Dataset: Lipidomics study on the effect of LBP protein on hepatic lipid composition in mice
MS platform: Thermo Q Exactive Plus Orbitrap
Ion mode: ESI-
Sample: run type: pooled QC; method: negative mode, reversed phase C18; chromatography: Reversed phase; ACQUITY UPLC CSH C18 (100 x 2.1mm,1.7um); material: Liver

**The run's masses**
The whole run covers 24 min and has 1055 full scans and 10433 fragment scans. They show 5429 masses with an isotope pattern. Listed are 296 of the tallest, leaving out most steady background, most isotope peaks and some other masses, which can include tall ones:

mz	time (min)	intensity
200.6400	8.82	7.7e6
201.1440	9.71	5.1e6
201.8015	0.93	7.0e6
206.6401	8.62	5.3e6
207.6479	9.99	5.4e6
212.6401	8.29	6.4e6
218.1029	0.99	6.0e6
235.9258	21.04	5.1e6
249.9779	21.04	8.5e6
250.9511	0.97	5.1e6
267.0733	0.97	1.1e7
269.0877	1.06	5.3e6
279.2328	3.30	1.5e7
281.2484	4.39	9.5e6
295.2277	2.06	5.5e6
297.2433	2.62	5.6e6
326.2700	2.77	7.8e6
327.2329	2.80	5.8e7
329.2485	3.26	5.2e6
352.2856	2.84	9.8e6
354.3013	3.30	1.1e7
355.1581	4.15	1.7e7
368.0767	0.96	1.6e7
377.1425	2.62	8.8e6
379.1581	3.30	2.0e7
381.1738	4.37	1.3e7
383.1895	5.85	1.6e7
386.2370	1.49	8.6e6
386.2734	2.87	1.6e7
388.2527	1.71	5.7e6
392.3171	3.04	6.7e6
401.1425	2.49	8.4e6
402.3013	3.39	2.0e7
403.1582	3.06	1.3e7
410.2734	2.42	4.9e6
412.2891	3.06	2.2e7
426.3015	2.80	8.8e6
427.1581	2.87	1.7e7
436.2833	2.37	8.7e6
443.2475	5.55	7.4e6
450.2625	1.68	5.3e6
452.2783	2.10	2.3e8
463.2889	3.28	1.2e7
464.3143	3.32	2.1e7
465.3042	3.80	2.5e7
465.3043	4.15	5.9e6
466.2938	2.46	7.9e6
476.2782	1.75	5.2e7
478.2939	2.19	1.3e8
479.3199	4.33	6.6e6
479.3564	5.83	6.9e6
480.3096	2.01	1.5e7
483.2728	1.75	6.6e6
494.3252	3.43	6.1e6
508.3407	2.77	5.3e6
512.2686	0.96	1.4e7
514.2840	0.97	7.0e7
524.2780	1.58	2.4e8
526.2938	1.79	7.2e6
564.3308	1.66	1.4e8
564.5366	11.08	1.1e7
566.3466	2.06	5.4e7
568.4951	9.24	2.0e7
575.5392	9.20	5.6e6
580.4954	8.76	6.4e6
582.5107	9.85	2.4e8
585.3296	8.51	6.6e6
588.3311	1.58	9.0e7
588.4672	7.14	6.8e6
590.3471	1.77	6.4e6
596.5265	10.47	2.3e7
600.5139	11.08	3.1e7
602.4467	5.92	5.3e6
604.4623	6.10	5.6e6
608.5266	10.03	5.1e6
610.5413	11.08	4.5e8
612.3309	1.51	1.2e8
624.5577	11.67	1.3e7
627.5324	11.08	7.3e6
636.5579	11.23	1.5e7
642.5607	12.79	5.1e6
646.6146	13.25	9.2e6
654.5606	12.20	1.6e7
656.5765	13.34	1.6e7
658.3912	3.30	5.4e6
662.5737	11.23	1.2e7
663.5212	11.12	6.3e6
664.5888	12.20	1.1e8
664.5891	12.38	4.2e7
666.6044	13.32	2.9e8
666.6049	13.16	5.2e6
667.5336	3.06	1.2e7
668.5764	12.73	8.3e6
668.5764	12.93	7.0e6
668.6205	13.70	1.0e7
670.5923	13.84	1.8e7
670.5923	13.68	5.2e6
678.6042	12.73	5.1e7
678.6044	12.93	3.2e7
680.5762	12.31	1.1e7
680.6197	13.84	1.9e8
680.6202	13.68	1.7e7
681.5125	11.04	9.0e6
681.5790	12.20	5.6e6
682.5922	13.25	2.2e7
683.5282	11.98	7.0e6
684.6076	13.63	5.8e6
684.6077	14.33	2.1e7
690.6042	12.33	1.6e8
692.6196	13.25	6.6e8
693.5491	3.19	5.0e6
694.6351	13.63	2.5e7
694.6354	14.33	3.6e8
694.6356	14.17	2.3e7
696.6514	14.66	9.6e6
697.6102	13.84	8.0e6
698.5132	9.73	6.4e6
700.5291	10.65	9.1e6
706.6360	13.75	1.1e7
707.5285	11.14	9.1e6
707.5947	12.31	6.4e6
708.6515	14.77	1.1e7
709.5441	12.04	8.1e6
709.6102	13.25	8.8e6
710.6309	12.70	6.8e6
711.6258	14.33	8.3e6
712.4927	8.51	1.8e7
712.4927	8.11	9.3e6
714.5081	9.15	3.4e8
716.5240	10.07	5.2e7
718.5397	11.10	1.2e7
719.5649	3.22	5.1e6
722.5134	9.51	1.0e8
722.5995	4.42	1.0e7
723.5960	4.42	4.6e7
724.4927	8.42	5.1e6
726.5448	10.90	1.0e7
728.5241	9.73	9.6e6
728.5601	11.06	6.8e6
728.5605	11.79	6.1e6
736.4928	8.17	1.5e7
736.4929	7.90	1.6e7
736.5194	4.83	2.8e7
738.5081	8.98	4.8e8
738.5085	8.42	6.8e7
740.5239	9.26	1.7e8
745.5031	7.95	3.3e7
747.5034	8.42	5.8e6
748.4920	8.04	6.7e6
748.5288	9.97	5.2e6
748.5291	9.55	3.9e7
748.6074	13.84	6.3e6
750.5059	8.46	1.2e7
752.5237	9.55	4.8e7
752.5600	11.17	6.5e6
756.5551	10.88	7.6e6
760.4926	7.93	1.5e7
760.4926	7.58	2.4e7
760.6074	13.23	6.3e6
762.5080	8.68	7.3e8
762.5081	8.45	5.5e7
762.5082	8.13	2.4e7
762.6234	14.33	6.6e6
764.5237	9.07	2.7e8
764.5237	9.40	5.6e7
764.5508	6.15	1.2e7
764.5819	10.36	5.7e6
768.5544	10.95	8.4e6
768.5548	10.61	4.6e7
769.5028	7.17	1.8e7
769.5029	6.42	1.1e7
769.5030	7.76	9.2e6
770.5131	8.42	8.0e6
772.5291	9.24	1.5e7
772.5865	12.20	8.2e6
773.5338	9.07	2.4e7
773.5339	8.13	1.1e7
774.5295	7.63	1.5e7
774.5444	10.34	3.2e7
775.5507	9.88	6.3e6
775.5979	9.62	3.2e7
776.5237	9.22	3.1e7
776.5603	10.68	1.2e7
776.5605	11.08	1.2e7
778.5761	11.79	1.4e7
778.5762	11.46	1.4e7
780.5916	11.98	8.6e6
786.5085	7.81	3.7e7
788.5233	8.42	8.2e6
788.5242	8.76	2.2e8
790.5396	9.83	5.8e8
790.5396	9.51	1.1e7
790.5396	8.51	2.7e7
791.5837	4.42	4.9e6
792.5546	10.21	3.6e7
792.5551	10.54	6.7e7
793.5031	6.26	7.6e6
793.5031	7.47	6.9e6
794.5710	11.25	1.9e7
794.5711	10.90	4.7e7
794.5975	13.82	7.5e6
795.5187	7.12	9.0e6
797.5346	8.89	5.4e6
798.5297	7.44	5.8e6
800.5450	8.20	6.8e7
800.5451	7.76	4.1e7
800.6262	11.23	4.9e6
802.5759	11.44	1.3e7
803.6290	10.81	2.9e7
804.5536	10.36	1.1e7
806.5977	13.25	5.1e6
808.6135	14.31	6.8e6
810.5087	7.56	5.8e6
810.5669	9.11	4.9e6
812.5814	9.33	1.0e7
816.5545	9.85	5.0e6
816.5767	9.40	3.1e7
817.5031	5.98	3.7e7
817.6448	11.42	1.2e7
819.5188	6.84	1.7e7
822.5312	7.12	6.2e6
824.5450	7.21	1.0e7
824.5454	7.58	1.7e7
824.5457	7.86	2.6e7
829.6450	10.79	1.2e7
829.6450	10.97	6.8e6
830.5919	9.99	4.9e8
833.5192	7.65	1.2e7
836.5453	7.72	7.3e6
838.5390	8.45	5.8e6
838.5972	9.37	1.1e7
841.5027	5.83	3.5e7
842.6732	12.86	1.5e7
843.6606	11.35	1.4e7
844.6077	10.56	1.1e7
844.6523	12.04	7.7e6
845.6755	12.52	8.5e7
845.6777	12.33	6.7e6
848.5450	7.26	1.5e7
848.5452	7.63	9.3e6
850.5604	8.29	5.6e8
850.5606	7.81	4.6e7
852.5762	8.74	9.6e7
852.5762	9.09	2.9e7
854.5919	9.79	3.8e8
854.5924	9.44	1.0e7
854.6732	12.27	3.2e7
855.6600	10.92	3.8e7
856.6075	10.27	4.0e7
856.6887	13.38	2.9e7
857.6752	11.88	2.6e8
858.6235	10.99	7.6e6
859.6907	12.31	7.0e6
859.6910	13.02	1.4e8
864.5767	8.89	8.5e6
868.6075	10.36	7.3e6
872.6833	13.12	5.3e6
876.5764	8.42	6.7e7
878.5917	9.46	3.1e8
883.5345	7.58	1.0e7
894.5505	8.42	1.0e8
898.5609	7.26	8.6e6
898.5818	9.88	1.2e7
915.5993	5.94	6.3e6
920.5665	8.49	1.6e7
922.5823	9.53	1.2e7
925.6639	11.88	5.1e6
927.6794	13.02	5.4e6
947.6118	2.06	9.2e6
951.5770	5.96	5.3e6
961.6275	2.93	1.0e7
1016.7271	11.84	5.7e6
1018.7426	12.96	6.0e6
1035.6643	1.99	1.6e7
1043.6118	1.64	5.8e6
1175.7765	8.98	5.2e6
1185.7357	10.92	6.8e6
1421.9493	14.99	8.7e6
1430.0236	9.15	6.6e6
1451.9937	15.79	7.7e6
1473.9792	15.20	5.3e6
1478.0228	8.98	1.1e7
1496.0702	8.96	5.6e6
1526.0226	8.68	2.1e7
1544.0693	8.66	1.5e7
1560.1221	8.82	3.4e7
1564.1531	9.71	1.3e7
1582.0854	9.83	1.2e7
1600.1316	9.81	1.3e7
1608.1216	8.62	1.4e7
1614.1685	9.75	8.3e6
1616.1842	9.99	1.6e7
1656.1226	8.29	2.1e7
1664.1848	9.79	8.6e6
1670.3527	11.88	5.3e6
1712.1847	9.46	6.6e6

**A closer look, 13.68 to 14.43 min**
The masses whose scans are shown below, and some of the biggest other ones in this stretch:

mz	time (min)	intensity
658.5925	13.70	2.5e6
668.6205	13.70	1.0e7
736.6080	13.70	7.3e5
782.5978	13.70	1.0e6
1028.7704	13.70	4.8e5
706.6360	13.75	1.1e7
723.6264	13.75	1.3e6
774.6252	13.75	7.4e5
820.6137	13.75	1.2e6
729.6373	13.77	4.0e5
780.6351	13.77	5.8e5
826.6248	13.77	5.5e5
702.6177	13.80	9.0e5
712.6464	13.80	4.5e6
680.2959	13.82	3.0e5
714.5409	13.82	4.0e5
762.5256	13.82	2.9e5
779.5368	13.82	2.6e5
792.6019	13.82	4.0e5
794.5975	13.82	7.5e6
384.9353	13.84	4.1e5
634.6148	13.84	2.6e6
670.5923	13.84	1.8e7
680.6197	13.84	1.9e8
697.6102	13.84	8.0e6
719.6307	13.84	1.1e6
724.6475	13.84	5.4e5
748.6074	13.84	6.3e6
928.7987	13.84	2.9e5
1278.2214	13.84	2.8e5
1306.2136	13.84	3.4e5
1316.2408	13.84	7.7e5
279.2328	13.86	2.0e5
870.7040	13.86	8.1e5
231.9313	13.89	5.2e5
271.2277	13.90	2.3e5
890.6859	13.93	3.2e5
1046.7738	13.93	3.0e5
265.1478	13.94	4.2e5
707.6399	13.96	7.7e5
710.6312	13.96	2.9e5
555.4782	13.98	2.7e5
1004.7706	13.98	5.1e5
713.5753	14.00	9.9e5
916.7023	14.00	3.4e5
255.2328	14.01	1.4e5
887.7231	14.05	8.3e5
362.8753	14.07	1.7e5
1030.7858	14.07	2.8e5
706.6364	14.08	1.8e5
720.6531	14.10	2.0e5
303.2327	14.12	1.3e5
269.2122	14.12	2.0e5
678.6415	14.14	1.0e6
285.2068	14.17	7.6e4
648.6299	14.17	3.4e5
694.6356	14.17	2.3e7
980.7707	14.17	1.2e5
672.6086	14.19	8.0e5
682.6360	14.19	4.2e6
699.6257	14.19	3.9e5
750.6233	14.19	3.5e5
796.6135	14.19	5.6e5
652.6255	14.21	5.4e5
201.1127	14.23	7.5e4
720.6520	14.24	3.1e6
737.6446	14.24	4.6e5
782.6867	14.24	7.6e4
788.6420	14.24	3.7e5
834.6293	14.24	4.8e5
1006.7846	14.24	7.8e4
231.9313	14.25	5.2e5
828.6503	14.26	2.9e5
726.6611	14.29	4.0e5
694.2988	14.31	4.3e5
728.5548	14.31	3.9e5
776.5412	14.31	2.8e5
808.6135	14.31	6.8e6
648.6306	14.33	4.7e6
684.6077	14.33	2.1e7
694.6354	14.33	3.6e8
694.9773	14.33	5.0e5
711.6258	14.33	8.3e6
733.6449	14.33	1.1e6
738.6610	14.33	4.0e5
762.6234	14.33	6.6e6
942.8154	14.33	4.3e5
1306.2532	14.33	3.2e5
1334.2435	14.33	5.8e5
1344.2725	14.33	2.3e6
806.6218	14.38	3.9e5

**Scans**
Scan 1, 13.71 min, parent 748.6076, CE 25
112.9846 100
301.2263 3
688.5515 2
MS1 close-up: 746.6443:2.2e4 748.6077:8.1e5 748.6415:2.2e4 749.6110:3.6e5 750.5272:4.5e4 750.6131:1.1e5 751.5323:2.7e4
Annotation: Likely the lipid Cer 41:1;O2 (C41H81NO3, [M+CF3COO]-). Another ion of the same compound would help confirm this. Estimated probability 0.85.
Peak assignments: 112.9846 C2F3O2-

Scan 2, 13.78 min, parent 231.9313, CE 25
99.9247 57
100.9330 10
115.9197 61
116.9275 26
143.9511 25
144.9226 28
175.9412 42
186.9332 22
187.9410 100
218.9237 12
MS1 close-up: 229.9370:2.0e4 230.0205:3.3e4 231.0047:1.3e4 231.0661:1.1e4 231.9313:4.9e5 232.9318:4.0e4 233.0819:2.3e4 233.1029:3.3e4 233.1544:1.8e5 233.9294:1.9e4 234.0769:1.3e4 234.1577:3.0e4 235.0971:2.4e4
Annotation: Reads as inorganic or metal-containing ion. Estimated probability 0.80.

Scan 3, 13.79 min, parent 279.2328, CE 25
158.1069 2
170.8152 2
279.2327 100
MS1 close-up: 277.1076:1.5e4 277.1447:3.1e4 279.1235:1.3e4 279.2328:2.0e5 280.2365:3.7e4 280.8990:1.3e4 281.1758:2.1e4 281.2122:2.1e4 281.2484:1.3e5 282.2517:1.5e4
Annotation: Best ion formula, uncertain: C18H31O2-. This scan alone may not settle the call.

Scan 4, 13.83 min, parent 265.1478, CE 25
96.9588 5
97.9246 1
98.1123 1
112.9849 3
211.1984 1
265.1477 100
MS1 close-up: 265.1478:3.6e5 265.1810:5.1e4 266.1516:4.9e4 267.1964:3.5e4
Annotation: Ion formula C12H25O4S-; adduct and structure open. This scan alone may not settle the call.

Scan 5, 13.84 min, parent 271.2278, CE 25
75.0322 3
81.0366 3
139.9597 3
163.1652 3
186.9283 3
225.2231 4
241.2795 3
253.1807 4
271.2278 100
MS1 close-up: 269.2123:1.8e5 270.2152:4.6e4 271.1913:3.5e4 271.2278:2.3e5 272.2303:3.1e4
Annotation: Best ion formula, uncertain: C16H31O3-.

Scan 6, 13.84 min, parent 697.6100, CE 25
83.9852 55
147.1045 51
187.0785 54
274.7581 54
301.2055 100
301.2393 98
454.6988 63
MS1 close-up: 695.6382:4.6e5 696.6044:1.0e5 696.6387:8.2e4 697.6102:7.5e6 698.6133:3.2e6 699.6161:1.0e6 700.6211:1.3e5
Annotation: Appears at about the same time as scan 1, and the two masses fit one molecule, C41H81NO3, as [M+CF3COO]- there and [M+NO3]- here. Going by this scan only: Reads as inorganic or metal-containing ion. This scan alone may not settle the call. Estimated probability 0.78.

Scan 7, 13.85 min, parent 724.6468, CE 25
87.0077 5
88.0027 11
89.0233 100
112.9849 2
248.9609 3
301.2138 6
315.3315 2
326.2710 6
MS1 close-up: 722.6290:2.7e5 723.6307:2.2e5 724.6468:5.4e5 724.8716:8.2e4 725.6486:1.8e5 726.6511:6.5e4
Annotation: Best ion formula, uncertain: C44H86NO6-. Another ion of the same compound would help confirm this.

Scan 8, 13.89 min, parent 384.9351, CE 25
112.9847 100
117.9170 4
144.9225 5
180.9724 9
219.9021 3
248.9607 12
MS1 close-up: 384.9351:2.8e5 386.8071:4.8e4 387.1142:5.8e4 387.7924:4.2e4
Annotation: Likely salt cluster ion: C6O6F9Na2-. Estimated probability 0.96.

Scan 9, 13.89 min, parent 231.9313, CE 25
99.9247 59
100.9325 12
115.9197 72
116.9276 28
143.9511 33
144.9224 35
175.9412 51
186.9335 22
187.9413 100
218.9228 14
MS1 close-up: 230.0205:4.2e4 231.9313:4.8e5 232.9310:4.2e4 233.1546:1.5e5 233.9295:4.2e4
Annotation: Reads as inorganic or metal-containing ion. Estimated probability 0.80.

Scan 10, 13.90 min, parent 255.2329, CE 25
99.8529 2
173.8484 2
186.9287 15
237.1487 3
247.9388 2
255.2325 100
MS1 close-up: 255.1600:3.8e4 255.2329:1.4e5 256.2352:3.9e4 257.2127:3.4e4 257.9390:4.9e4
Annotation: Best ion formula, uncertain: C16H31O2-. May be an in-source fragment.

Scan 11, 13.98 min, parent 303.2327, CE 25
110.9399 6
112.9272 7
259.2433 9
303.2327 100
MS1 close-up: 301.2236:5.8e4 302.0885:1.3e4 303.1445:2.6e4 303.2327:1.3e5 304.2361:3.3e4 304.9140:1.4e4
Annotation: Ion formula C20H31O2-; adduct and structure open. This scan alone may not settle the call.

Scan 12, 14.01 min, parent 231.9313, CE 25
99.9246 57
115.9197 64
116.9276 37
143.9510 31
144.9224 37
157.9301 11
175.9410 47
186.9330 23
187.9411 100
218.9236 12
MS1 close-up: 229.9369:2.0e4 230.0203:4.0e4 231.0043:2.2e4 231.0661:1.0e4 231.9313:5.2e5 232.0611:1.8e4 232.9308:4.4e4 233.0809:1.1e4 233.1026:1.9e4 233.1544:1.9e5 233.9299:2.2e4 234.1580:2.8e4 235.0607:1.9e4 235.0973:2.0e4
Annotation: Reads as inorganic or metal-containing ion. Estimated probability 0.80.

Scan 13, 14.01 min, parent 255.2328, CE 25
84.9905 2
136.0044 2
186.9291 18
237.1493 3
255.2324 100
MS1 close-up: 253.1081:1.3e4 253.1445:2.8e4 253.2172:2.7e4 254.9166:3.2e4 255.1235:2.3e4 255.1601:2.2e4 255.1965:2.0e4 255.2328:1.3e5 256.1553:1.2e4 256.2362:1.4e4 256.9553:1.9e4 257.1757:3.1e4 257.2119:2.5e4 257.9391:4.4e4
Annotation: Best ion formula, uncertain: C16H31O2-. May be an in-source fragment.

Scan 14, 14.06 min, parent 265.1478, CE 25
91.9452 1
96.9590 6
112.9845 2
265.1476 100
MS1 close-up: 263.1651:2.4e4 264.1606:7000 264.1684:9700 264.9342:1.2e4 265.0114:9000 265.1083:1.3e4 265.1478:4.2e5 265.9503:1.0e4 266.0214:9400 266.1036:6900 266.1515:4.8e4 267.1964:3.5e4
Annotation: Best ion formula, uncertain: C12H25O4S-. Estimated probability 0.51.
Peak assignments: 96.9590 HO4S- (C12H24 lost); 265.1476 C12H25O4S- precursor

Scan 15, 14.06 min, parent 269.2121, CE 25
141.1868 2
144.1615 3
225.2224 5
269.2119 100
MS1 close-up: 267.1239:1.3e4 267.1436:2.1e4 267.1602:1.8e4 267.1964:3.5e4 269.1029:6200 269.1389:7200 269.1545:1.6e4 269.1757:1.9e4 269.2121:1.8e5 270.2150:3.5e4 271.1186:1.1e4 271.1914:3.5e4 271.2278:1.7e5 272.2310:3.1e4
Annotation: Best ion formula, uncertain: C16H29O3-.

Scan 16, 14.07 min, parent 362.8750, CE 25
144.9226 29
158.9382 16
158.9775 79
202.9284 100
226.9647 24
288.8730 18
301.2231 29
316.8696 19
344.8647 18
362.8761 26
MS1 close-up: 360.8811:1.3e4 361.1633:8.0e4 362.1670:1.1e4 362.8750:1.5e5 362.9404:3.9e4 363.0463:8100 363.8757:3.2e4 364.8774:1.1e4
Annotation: Reads as inorganic or metal-containing ion. Estimated probability 0.80.

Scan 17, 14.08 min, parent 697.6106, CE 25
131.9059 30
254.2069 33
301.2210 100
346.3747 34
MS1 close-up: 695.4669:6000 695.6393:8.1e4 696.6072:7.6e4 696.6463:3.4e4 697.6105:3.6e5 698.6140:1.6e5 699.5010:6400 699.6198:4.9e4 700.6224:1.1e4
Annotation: This mass peaks at the same time as that of scan 1, and together they fit one molecule, C41H81NO3, as [M+CF3COO]- there and [M+NO3]- here. From this scan alone: Reads as inorganic or metal-containing ion. This scan alone may not settle the call. Estimated probability 0.78.

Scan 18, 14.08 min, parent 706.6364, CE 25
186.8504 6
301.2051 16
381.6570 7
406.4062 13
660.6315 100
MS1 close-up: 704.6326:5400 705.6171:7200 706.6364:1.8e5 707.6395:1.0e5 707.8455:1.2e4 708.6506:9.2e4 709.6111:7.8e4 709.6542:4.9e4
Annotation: Ion formula C44H84NO5-; adduct and structure open.

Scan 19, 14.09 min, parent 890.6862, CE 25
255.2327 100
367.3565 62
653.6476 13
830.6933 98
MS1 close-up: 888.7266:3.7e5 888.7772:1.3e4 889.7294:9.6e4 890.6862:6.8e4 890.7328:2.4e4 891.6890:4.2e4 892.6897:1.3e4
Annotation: Best ion formula, uncertain: C49H97NO10P-.

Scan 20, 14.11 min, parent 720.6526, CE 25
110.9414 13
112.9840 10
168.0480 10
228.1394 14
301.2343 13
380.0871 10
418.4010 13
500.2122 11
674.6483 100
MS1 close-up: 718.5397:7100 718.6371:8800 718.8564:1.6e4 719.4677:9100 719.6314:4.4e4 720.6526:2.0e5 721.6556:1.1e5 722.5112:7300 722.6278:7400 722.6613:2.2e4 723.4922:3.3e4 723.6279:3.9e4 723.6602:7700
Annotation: Ion formula C45H86NO5-; adduct and structure open. This scan alone may not settle the call.

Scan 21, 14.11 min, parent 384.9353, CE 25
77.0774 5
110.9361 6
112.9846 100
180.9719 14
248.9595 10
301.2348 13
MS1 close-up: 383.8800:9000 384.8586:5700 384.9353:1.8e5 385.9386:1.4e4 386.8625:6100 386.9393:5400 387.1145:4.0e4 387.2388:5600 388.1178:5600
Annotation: Likely salt cluster ion: C6O6F9Na2-. Estimated probability 0.96.

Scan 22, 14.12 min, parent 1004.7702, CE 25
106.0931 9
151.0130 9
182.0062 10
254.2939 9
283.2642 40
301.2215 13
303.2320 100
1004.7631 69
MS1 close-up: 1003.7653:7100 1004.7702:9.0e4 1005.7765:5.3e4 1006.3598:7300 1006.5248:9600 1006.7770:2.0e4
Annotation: C59H107NO9P-; most likely C59H108NO9P as [M-H]-. No structure assigned. This scan alone may not settle the call. Estimated probability 0.91.
Peak assignments: 283.2642 C18H35O2-; 303.2320 C20H31O2-; 1004.7631 C59H107NO9P- precursor

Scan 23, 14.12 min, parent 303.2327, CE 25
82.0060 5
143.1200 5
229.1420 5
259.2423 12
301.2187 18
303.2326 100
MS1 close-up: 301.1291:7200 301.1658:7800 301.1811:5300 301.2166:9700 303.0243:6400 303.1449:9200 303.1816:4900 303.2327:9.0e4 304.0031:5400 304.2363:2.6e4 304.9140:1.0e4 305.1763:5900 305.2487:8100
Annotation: Best ion formula, uncertain: C20H31O2-. This scan alone may not settle the call.

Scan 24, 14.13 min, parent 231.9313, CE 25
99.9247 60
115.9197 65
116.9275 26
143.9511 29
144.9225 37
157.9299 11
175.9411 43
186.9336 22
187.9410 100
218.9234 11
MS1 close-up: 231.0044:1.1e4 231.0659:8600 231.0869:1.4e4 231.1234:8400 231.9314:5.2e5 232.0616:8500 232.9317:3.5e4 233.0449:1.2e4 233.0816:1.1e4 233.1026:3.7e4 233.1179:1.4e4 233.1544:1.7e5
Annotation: Reads as inorganic or metal-containing ion. Estimated probability 0.80.

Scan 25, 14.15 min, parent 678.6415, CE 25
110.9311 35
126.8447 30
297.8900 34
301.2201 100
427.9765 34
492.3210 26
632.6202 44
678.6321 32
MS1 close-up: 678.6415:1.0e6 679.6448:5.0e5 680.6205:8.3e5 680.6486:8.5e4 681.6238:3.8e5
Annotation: Reads as inorganic or metal-containing ion. Estimated probability 0.65.

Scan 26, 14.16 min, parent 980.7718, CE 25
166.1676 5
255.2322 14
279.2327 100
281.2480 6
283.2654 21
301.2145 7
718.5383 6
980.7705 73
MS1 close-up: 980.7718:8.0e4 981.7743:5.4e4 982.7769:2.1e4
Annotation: C57H107NO9P-; most likely C57H108NO9P as [M-H]-. No structure assigned. Estimated probability 0.82.
Candidates for C57H108NO9P [M-H]-, with the chance of each: CCCCCC=CCC=CCCCCCCCC(=O)OCC(COP(=O)(O)OCCNC(=O)CCCCCCCCCCCCCCC)OC(=O)CCCCCCCCCCCCCCCCC (0.15); none of these (0.85)
Peak assignments: 255.2322 C16H31O2-; 279.2327 C18H31O2-; 281.2480 C18H33O2-; 718.5383 C39H77NO8P-; 980.7705 C57H107NO9P- precursor

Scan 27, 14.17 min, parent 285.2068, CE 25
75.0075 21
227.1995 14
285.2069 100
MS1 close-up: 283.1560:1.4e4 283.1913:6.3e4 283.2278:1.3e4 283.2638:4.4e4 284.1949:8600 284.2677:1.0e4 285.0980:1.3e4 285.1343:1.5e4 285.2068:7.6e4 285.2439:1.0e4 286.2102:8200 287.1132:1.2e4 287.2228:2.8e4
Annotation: Ion formula C16H29O4-; adduct and structure open. This scan alone may not settle the call.

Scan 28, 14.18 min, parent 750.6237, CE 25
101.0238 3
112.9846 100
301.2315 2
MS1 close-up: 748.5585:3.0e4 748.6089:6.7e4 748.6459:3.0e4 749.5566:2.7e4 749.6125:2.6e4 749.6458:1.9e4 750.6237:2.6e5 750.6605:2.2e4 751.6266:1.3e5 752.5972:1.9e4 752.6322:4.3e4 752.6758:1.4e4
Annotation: Best ion formula, uncertain: C43H85NNaO7-. Another ion of the same compound would help confirm this. Estimated probability 0.56.
Peak assignments: 112.9846 C2H2NaO4-

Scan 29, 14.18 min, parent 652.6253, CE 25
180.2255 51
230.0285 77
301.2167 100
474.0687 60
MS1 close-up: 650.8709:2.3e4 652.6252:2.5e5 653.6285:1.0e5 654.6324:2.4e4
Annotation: Best ion formula, uncertain: C41H82NO4-. Much of the strong signal is not assigned to this ion.

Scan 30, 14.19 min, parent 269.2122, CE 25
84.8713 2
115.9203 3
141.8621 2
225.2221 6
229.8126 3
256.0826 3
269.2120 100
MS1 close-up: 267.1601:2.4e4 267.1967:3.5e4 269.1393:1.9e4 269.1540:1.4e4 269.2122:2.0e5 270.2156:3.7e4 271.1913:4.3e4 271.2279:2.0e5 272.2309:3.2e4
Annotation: Best ion formula, uncertain: C16H29O3-.

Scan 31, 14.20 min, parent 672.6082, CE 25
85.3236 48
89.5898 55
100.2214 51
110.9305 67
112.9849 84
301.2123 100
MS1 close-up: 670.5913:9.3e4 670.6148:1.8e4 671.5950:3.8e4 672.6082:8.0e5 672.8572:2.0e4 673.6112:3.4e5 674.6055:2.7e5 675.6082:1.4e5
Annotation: Best ion formula, uncertain: C41H83ClNO3-. Another ion of the same compound would help confirm this. Much of the strong signal is not assigned to this ion.

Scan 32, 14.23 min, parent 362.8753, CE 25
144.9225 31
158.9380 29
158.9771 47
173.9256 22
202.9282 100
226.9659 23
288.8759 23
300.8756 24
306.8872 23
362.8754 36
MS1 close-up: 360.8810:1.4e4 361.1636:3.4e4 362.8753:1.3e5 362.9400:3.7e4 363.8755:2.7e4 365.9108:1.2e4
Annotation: Reads as inorganic or metal-containing ion. Estimated probability 0.80.

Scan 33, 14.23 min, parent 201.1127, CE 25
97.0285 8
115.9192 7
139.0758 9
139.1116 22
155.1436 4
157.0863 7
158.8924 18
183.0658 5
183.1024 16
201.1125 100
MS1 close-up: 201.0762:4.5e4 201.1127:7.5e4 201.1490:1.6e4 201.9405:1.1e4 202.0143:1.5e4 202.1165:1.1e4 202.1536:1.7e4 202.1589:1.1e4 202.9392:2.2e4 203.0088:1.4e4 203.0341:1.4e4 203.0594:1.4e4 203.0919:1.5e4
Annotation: Mass differences fit H2O to 183.1024.

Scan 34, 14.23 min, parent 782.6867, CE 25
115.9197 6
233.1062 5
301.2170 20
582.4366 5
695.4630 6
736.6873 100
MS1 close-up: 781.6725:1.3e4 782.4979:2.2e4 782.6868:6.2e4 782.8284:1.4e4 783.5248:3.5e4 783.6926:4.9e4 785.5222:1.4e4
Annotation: Best ion formula, uncertain: C47H92NO7-. This scan alone may not settle the call.

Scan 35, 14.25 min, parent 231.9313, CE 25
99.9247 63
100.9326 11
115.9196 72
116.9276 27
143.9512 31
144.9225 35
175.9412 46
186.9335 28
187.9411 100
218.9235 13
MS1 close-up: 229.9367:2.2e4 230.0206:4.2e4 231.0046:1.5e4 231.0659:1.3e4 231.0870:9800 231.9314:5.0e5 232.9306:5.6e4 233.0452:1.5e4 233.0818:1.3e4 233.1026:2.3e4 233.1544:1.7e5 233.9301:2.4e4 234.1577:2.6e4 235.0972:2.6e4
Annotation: Reads as inorganic or metal-containing ion. Estimated probability 0.80.

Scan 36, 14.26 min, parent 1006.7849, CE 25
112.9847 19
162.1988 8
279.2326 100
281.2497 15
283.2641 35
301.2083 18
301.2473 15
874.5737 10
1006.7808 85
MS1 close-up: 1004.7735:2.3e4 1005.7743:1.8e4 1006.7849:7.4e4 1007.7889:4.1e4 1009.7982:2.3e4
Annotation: C59H109NO9P-; most likely C59H110NO9P as [M-H]-. No structure assigned. Estimated probability 0.84.
Candidates for C59H110NO9P [M-H]-, with the chance of each: CCCCCC=CCC=CCCCCCCCC(=O)OC(COC(=O)CCCCCCCCCCCCCCCCC)COP(=O)(O)OCCNC(=O)CCCCCCCC=CCCCCCCCC (0.10); none of these (0.90)
Peak assignments: 279.2326 C18H31O2-; 283.2641 C18H35O2-; 1006.7808 C59H109NO9P- precursor

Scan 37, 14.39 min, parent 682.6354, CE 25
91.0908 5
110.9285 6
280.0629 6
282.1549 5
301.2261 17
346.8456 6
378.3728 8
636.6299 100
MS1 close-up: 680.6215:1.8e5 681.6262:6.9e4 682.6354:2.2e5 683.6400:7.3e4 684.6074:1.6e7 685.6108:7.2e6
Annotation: Elutes with scan 31, and the two masses fit one molecule, C41H83NO3, as [M+Cl]- there and [M+HCOO]- here. So this ion is probably C42H84NO5-.
Peak assignments: 378.3728 C25H48NO-; 636.6299 C41H82NO3- (CH2O2 lost)

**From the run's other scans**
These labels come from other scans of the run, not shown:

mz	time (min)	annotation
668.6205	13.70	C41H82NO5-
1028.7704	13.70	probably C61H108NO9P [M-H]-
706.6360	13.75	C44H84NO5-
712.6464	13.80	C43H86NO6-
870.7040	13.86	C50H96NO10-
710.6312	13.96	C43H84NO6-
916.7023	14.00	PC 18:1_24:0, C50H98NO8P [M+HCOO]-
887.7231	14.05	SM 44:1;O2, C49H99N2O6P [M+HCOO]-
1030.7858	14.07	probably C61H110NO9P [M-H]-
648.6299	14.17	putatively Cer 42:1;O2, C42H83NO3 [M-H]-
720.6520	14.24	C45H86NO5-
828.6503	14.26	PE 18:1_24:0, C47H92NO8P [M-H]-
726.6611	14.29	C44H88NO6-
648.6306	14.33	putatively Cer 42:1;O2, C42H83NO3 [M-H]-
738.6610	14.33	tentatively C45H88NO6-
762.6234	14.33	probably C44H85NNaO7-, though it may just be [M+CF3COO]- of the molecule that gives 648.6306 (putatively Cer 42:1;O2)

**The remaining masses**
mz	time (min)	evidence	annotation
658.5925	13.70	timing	probably [M+Cl]- of the molecule that gives 668.6205 (C40H81NO3)
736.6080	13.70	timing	probably [M+HCOO+HCOONa]- of the molecule that gives 668.6205 (C40H81NO3)
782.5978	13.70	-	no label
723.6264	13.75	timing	probably [M+NO3]- of the molecule that gives 706.6360 (C43H83NO3)
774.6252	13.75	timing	probably [M+HCOO+HCOONa]- of the molecule that gives 706.6360 (C43H83NO3)
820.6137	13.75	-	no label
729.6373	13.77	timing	probably [M+NO3]- of the molecule that gives 712.6464 (C42H85NO4)
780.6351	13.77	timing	probably [M+HCOO+HCOONa]- of the molecule that gives 712.6464 (C42H85NO4)
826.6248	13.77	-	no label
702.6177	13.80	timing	probably [M+Cl]- of the molecule that gives 712.6464 (C42H85NO4)
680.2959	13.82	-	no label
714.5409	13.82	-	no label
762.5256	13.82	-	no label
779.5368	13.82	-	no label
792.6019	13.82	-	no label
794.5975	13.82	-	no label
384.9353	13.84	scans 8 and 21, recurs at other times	probably a salt cluster ion (perhaps background, or a peak's tail)
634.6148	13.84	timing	probably [M-H]- of the molecule that gives 748.6074 (likely Cer 41:1;O2)
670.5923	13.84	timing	probably [M+Cl]- of the molecule that gives 748.6074 (likely Cer 41:1;O2)
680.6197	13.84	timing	probably [M+HCOO]- of the molecule that gives 748.6074 (likely Cer 41:1;O2)
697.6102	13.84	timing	probably [M+NO3]- of the molecule that gives 748.6074 (likely Cer 41:1;O2)
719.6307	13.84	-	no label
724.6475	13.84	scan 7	tentatively C44H86NO6-
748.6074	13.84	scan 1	likely Cer 41:1;O2, C41H81NO3 [M+CF3COO]-
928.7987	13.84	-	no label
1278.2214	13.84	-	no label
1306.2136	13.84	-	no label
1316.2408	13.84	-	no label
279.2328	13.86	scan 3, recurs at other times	tentatively C18H31O2- (perhaps background, or a peak's tail)
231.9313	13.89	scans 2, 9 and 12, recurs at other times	probably an inorganic or metal-containing ion (perhaps background, or a peak's tail)
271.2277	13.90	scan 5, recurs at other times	tentatively C16H31O3- (perhaps background, or a peak's tail)
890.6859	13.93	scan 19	tentatively C49H97NO10P-
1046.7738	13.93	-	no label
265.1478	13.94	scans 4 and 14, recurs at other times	probably C12H25O4S- (perhaps background, or a peak's tail)
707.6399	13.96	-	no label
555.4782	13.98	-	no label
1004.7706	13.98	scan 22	probably C59H108NO9P [M-H]-
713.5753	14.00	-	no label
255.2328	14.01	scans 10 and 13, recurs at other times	tentatively C16H31O2- (perhaps background, or a peak's tail)
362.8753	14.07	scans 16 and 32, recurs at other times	probably an inorganic or metal-containing ion (perhaps background, or a peak's tail)
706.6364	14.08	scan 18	probably C44H84NO5-
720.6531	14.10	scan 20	probably C45H86NO5-
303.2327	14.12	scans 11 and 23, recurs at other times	probably C20H31O2- (perhaps background, or a peak's tail)
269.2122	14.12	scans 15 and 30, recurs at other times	tentatively C16H29O3- (perhaps background, or a peak's tail)
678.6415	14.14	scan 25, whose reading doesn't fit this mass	no label
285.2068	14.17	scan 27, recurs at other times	probably C16H29O4- (perhaps background, or a peak's tail)
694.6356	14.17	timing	probably [M+HCOO]- of the molecule that gives 648.6299 (putatively Cer 42:1;O2)
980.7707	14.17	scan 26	probably C57H108NO9P [M-H]-
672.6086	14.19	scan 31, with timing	probably [M+Cl]- of the molecule that gives 682.6360 (C41H83NO3)
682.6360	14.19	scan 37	C42H84NO5-, which with 672.6086, 699.6257 and 750.6233 fits [M+HCOO]- of C41H83NO3
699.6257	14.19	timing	probably [M+NO3]- of the molecule that gives 682.6360 (C41H83NO3)
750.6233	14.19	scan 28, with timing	probably [M+HCOO+HCOONa]- of the molecule that gives 682.6360 (C41H83NO3)
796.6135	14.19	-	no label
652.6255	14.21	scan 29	tentatively C41H82NO4- (the spectrum may be mixed)
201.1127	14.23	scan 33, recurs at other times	no label (perhaps background, or a peak's tail)
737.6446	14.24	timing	probably [M+NO3]- of the molecule that gives 720.6520 (C44H85NO3)
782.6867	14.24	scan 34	tentatively C47H92NO7-
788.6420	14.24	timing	probably [M+HCOO+HCOONa]- of the molecule that gives 720.6520 (C44H85NO3)
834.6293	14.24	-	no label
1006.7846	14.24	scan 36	probably C59H110NO9P [M-H]-
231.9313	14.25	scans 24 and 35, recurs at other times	probably an inorganic or metal-containing ion (perhaps background, or a peak's tail)
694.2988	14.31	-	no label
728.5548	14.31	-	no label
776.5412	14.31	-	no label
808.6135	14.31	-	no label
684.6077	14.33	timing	probably [M+Cl]- of the molecule that gives 648.6306 (putatively Cer 42:1;O2)
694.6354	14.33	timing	probably [M+HCOO]- of the molecule that gives 648.6306 (putatively Cer 42:1;O2)
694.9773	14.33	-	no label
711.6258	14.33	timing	probably [M+NO3]- of the molecule that gives 648.6306 (putatively Cer 42:1;O2)
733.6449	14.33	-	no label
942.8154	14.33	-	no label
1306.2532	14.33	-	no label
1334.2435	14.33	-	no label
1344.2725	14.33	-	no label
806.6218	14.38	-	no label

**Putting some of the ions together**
- At 13.70 min, 3 masses probably come from one molecule, C40H81NO3: 668.6205 [M+HCOO]-, 658.5925 [M+Cl]- and 736.6080 [M+HCOO+HCOONa]-.
- At 13.75 min, 3 masses probably come from one molecule, C43H83NO3: 706.6360 [M+HCOO]-, 723.6264 [M+NO3]- and 774.6252 [M+HCOO+HCOONa]-.
- At 13.80 min, 4 masses probably come from one molecule, C42H85NO4: 712.6464 [M+HCOO]-, 702.6177 [M+Cl]-, 729.6373 [M+NO3]- and 780.6351 [M+HCOO+HCOONa]-.
- At 13.84 min, 5 masses probably come from one molecule, likely Cer 41:1;O2 (C41H81NO3): 748.6074 [M+CF3COO]-, 634.6148 [M-H]-, 680.6197 [M+HCOO]-, 670.5923 [M+Cl]- and 697.6102 [M+NO3]-.
- At 14.17 min, 2 masses probably come from one molecule, putatively Cer 42:1;O2 (C42H83NO3): 648.6299 [M-H]- and 694.6356 [M+HCOO]-.
- At 14.19 min, 4 masses probably come from one molecule, C41H83NO3: 682.6360 [M+HCOO]-, 672.6086 [M+Cl]-, 699.6257 [M+NO3]- and 750.6233 [M+HCOO+HCOONa]-.
- At 14.24 min, 3 masses probably come from one molecule, C44H85NO3: 720.6520 [M+HCOO]-, 737.6446 [M+NO3]- and 788.6420 [M+HCOO+HCOONa]-.
- At 14.33 min, 4 masses probably come from one molecule, putatively Cer 42:1;O2 (C42H83NO3): 648.6306 [M-H]-, 694.6354 [M+HCOO]-, 684.6077 [M+Cl]- and 711.6258 [M+NO3]-.